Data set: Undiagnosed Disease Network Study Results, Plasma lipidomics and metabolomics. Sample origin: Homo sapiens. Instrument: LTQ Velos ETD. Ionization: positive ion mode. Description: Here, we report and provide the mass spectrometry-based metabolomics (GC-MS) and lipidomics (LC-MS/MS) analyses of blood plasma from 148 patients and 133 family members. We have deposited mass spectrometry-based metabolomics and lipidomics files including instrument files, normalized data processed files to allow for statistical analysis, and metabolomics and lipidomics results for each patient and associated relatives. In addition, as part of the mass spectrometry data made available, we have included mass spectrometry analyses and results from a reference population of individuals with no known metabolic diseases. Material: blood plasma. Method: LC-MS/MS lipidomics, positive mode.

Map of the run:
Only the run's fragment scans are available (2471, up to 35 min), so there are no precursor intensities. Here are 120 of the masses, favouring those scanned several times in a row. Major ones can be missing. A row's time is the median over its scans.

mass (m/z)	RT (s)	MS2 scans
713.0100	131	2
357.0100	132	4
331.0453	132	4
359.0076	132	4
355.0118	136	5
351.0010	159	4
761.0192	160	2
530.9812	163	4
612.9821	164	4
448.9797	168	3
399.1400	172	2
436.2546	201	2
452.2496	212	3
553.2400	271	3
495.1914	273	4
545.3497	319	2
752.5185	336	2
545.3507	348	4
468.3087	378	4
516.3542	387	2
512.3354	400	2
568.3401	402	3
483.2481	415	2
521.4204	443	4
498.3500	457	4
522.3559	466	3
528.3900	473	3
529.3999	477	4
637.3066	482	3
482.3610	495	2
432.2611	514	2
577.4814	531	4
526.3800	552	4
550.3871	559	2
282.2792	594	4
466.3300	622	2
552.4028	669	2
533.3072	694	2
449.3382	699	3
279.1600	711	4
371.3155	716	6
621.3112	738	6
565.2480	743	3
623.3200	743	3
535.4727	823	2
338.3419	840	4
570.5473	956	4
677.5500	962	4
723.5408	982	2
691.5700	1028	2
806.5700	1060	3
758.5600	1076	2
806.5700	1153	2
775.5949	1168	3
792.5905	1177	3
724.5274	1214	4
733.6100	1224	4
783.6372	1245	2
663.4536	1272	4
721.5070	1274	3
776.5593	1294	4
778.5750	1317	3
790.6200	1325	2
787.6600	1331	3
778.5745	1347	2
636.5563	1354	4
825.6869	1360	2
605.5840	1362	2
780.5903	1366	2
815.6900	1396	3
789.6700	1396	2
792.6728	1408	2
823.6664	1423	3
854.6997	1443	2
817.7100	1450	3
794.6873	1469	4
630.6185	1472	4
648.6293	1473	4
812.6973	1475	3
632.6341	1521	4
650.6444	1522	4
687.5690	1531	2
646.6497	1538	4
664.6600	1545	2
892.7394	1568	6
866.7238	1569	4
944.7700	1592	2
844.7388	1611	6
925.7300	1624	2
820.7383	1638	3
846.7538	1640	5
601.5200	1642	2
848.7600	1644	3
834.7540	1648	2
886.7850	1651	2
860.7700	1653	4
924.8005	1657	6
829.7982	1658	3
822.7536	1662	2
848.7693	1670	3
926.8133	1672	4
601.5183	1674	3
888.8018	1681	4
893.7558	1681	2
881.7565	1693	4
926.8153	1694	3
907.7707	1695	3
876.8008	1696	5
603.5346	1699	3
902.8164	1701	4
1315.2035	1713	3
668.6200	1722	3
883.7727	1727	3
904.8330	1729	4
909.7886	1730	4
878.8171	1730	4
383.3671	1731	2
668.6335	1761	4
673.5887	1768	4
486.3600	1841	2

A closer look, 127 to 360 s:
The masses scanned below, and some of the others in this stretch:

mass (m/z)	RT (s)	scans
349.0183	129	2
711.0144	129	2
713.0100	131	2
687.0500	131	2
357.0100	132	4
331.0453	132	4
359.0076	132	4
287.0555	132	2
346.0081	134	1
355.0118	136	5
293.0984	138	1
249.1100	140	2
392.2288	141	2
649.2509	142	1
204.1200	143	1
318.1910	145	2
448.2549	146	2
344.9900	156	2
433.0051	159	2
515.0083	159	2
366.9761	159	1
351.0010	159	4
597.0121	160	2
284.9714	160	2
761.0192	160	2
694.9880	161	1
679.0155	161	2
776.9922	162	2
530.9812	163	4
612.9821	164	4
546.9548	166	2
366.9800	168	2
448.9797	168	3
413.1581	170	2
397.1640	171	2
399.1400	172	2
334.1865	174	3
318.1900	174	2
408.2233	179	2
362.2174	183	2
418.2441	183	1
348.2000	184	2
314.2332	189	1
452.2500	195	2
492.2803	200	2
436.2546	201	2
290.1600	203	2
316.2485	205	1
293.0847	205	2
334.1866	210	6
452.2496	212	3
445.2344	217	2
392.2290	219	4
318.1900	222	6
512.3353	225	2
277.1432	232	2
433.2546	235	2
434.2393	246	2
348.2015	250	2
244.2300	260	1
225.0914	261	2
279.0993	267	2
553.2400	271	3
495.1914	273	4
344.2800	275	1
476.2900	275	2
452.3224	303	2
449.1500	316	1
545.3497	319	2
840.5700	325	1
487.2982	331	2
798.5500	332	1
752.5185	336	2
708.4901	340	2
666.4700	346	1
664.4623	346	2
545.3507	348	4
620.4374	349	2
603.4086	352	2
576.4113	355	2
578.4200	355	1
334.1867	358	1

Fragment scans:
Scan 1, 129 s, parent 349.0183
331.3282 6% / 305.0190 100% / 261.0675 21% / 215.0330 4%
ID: Candidate ion formulas, none certain: C13H9ClF3N2O4+ 0.15.

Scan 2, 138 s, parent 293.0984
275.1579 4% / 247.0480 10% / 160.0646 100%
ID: Composition C10H17N2O8+; not identified further. A better scan would help confirm this.

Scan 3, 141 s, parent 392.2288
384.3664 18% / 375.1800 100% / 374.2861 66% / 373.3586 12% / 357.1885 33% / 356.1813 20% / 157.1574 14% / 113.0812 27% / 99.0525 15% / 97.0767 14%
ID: Ion formula probably C18H34NO8+. A better scan would help confirm this.

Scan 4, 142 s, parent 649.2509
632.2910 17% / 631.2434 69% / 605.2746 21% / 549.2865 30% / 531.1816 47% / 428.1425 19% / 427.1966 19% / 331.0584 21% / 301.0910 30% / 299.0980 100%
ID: Candidate ion formulas, none certain: C33H37N4O10+ 0.14. Mass differences fit H2O to 631.2434.

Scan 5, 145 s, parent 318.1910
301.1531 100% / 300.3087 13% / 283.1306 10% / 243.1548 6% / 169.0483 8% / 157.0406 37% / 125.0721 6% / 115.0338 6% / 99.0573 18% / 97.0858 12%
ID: Composition C15H28NO6+; not identified further. A better scan would help confirm this.

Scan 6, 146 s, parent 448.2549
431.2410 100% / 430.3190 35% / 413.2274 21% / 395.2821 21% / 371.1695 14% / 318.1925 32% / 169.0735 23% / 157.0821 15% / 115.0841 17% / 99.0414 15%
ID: No confident match or formula.

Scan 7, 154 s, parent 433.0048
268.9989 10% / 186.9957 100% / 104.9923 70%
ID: Reads as salt cluster ion (C10H15O10Na6+).

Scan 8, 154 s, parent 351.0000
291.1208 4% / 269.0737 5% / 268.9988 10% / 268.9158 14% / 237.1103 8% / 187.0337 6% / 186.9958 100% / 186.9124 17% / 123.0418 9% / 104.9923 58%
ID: Reads as salt cluster ion (C8H12O8Na5+). A better scan would help confirm this.

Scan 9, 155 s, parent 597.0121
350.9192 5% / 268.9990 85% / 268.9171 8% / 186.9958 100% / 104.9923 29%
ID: Reads as salt cluster ion (C14H21O14Na8+).

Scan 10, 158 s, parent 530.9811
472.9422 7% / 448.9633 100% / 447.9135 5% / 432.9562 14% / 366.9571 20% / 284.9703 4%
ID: Likely inorganic or metal-containing ion.

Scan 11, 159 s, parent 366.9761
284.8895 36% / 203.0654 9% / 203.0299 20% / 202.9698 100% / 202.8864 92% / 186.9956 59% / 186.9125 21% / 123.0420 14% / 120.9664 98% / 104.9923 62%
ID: Reads as salt cluster ion (C6H12O10PNa4+).

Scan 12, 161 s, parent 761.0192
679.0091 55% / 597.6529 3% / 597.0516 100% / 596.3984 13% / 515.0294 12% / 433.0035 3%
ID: Reads as salt cluster ion (C18H27O18Na10+). A better scan would help confirm this.

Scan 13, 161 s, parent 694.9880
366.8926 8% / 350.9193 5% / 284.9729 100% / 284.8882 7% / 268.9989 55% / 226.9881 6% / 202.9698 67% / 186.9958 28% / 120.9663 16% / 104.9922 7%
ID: Likely inorganic or metal-containing ion.

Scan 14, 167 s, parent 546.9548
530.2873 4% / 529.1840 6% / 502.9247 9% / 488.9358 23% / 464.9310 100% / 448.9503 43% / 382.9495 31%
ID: Likely inorganic or metal-containing ion. A better scan would help confirm this.

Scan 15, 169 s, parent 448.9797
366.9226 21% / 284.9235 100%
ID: Likely inorganic or metal-containing ion.

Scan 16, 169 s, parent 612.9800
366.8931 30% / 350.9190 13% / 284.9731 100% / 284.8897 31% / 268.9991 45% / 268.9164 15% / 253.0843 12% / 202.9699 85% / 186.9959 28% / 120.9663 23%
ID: Likely inorganic or metal-containing ion.

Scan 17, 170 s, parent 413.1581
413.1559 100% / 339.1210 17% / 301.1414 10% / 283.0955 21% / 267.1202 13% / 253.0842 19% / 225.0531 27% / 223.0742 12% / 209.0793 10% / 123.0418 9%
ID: Candidate ion formulas, none certain: C21H26NaO7+ 0.11.

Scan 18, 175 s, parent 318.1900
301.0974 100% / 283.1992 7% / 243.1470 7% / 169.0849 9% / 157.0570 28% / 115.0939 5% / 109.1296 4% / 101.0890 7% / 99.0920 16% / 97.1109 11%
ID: Composition C15H28NO6+; not identified further. A better scan would help confirm this. Some main peaks are unassigned, so the spectrum may be mixed.

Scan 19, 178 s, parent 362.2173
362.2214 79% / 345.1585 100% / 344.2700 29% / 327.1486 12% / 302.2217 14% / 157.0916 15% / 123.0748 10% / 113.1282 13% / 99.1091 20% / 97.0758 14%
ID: Small ions: 97.0758 C5H9N2+.

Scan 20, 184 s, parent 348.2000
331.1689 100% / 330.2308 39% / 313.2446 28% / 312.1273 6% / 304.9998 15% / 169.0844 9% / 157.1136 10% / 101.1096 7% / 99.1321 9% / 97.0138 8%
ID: Ion formula probably C16H30NO7+. A better scan would help confirm this.

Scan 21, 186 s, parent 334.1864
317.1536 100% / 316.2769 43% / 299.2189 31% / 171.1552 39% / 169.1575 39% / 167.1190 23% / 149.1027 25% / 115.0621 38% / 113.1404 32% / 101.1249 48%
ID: Composition C15H28NO7+; not identified further. A better scan would help confirm this. Some main peaks are unassigned, so the spectrum may be mixed.

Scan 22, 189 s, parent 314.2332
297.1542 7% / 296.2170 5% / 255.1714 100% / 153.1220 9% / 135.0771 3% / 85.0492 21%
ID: Ion formula probably C17H32NO4+. A better scan would help confirm this.

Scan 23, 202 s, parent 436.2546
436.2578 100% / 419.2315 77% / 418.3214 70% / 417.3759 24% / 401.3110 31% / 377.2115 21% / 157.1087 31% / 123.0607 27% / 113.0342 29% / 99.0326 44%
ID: Ion formula probably C20H38NO9+. A better scan would help confirm this.

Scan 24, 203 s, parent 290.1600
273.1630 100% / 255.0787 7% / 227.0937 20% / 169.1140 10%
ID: Composition C13H24NO6+; not identified further. A better scan would help confirm this. Some main peaks are unassigned, so the spectrum may be mixed.

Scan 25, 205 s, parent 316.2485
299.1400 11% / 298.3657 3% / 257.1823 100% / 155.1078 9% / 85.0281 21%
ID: Composition C17H34NO4+; not identified further. A better scan would help confirm this.

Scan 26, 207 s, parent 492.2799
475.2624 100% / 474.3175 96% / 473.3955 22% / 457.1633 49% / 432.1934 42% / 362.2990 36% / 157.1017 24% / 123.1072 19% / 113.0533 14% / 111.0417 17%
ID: Composition C23H42NO10+; not identified further. A better scan would help confirm this.

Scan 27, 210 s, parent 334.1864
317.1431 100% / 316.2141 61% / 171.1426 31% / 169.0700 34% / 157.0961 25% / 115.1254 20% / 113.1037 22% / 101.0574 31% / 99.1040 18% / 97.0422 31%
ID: Composition C15H28NO7+; not identified further. A better scan would help confirm this. Some main peaks are unassigned, so the spectrum may be mixed.

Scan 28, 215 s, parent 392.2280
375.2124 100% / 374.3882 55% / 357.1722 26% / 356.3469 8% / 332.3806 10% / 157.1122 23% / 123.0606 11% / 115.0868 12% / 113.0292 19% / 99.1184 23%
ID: Small ions: 115.0868 C5H11N2O+.

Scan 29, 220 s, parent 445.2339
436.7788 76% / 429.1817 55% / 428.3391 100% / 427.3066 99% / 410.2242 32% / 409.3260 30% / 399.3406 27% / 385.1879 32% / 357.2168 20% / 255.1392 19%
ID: Ion formula probably C24H33N2O6+. A better scan would help confirm this. Some main peaks are unassigned, so the spectrum may be mixed.

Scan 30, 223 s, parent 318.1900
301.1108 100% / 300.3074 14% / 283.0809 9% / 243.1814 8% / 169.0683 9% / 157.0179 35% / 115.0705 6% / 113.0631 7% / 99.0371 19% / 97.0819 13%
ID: Composition C15H28NO6+; not identified further. A better scan would help confirm this. Some main peaks are unassigned, so the spectrum may be mixed.

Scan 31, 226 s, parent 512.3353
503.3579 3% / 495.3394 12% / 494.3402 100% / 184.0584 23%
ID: Composition C24H51NO8P+; not identified further. A better scan would help confirm this. Some main peaks are unassigned, so the spectrum may be mixed.

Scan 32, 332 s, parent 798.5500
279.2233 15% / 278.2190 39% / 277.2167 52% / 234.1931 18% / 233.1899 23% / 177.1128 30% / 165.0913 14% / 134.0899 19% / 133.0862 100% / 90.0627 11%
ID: Ion formula probably C40H78NO14+. What was isolated is the M+2 isotope of that ion.

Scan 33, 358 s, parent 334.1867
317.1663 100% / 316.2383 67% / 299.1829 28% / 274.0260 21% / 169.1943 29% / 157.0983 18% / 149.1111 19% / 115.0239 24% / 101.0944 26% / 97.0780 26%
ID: Small ions: 169.1943 C12H25+.

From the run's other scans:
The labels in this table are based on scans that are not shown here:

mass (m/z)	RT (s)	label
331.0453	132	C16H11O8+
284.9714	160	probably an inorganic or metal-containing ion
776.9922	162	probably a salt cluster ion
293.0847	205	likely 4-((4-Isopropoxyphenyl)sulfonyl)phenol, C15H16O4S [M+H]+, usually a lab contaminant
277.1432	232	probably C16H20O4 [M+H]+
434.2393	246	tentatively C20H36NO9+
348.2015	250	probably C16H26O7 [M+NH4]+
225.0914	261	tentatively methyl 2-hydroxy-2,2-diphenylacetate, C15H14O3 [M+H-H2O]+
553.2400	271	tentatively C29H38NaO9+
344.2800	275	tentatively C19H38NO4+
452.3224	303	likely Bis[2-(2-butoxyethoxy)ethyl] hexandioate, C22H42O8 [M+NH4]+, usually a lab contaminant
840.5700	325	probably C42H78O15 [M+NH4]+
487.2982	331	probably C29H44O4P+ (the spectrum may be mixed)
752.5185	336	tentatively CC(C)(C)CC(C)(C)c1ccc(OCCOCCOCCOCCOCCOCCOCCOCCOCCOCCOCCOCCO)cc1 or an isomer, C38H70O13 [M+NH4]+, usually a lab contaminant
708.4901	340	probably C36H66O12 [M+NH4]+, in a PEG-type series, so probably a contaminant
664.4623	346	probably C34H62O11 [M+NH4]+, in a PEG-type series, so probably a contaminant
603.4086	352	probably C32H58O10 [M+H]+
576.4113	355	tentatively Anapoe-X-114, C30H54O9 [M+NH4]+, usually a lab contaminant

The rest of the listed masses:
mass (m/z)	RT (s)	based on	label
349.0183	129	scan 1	no label
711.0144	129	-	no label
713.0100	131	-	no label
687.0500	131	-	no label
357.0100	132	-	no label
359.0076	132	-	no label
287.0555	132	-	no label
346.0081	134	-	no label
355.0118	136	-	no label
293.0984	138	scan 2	probably C10H17N2O8+
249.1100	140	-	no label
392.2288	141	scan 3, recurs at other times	tentatively C18H34NO8+ (perhaps background, or a peak's tail)
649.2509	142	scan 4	no label
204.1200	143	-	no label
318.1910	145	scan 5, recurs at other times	probably C15H28NO6+ (perhaps background, or a peak's tail)
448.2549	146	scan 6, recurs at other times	no label (perhaps background, or a peak's tail)
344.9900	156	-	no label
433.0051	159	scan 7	probably a salt cluster ion
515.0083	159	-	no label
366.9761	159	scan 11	probably a salt cluster ion
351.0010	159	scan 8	probably a salt cluster ion
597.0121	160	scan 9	probably a salt cluster ion
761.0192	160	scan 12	probably a salt cluster ion
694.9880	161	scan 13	probably an inorganic or metal-containing ion
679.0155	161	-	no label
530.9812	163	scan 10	probably an inorganic or metal-containing ion
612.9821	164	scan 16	probably an inorganic or metal-containing ion
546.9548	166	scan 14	probably an inorganic or metal-containing ion
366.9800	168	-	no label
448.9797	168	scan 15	probably an inorganic or metal-containing ion
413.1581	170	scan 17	no label
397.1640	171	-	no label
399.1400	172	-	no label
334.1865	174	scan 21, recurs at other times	probably C15H28NO7+ (the spectrum may be mixed) (perhaps background, or a peak's tail)
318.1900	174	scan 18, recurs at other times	probably C15H28NO6+ (the spectrum may be mixed) (perhaps background, or a peak's tail)
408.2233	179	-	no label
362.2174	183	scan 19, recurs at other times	no label (perhaps background, or a peak's tail)
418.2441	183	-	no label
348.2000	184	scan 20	tentatively C16H30NO7+
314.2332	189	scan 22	tentatively C17H32NO4+
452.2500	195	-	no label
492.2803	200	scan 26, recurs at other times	probably C23H42NO10+ (perhaps background, or a peak's tail)
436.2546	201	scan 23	tentatively C20H38NO9+
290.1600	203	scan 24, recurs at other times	probably C13H24NO6+ (the spectrum may be mixed) (perhaps background, or a peak's tail)
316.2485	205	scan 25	probably C17H34NO4+
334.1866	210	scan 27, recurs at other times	probably C15H28NO7+ (the spectrum may be mixed) (perhaps background, or a peak's tail)
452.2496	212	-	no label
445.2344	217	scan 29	tentatively C24H33N2O6+ (the spectrum may be mixed)
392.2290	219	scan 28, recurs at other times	no label (perhaps background, or a peak's tail)
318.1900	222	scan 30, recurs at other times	probably C15H28NO6+ (the spectrum may be mixed) (perhaps background, or a peak's tail)
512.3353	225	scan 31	probably C24H51NO8P+ (the spectrum may be mixed)
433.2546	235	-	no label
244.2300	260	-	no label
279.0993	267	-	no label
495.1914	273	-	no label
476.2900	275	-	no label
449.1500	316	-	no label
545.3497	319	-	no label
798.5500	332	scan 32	perhaps an isotope peak of C40H78NO14+
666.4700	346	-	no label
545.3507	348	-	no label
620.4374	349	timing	probably [M+NH4]+ of the molecule that gives 603.4086 (C32H58O10)
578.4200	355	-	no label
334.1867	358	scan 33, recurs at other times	no label (perhaps background, or a peak's tail)

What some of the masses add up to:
- At 352 s, 2 masses probably come from one molecule, C32H58O10: 603.4086 [M+H]+ and 620.4374 [M+NH4]+.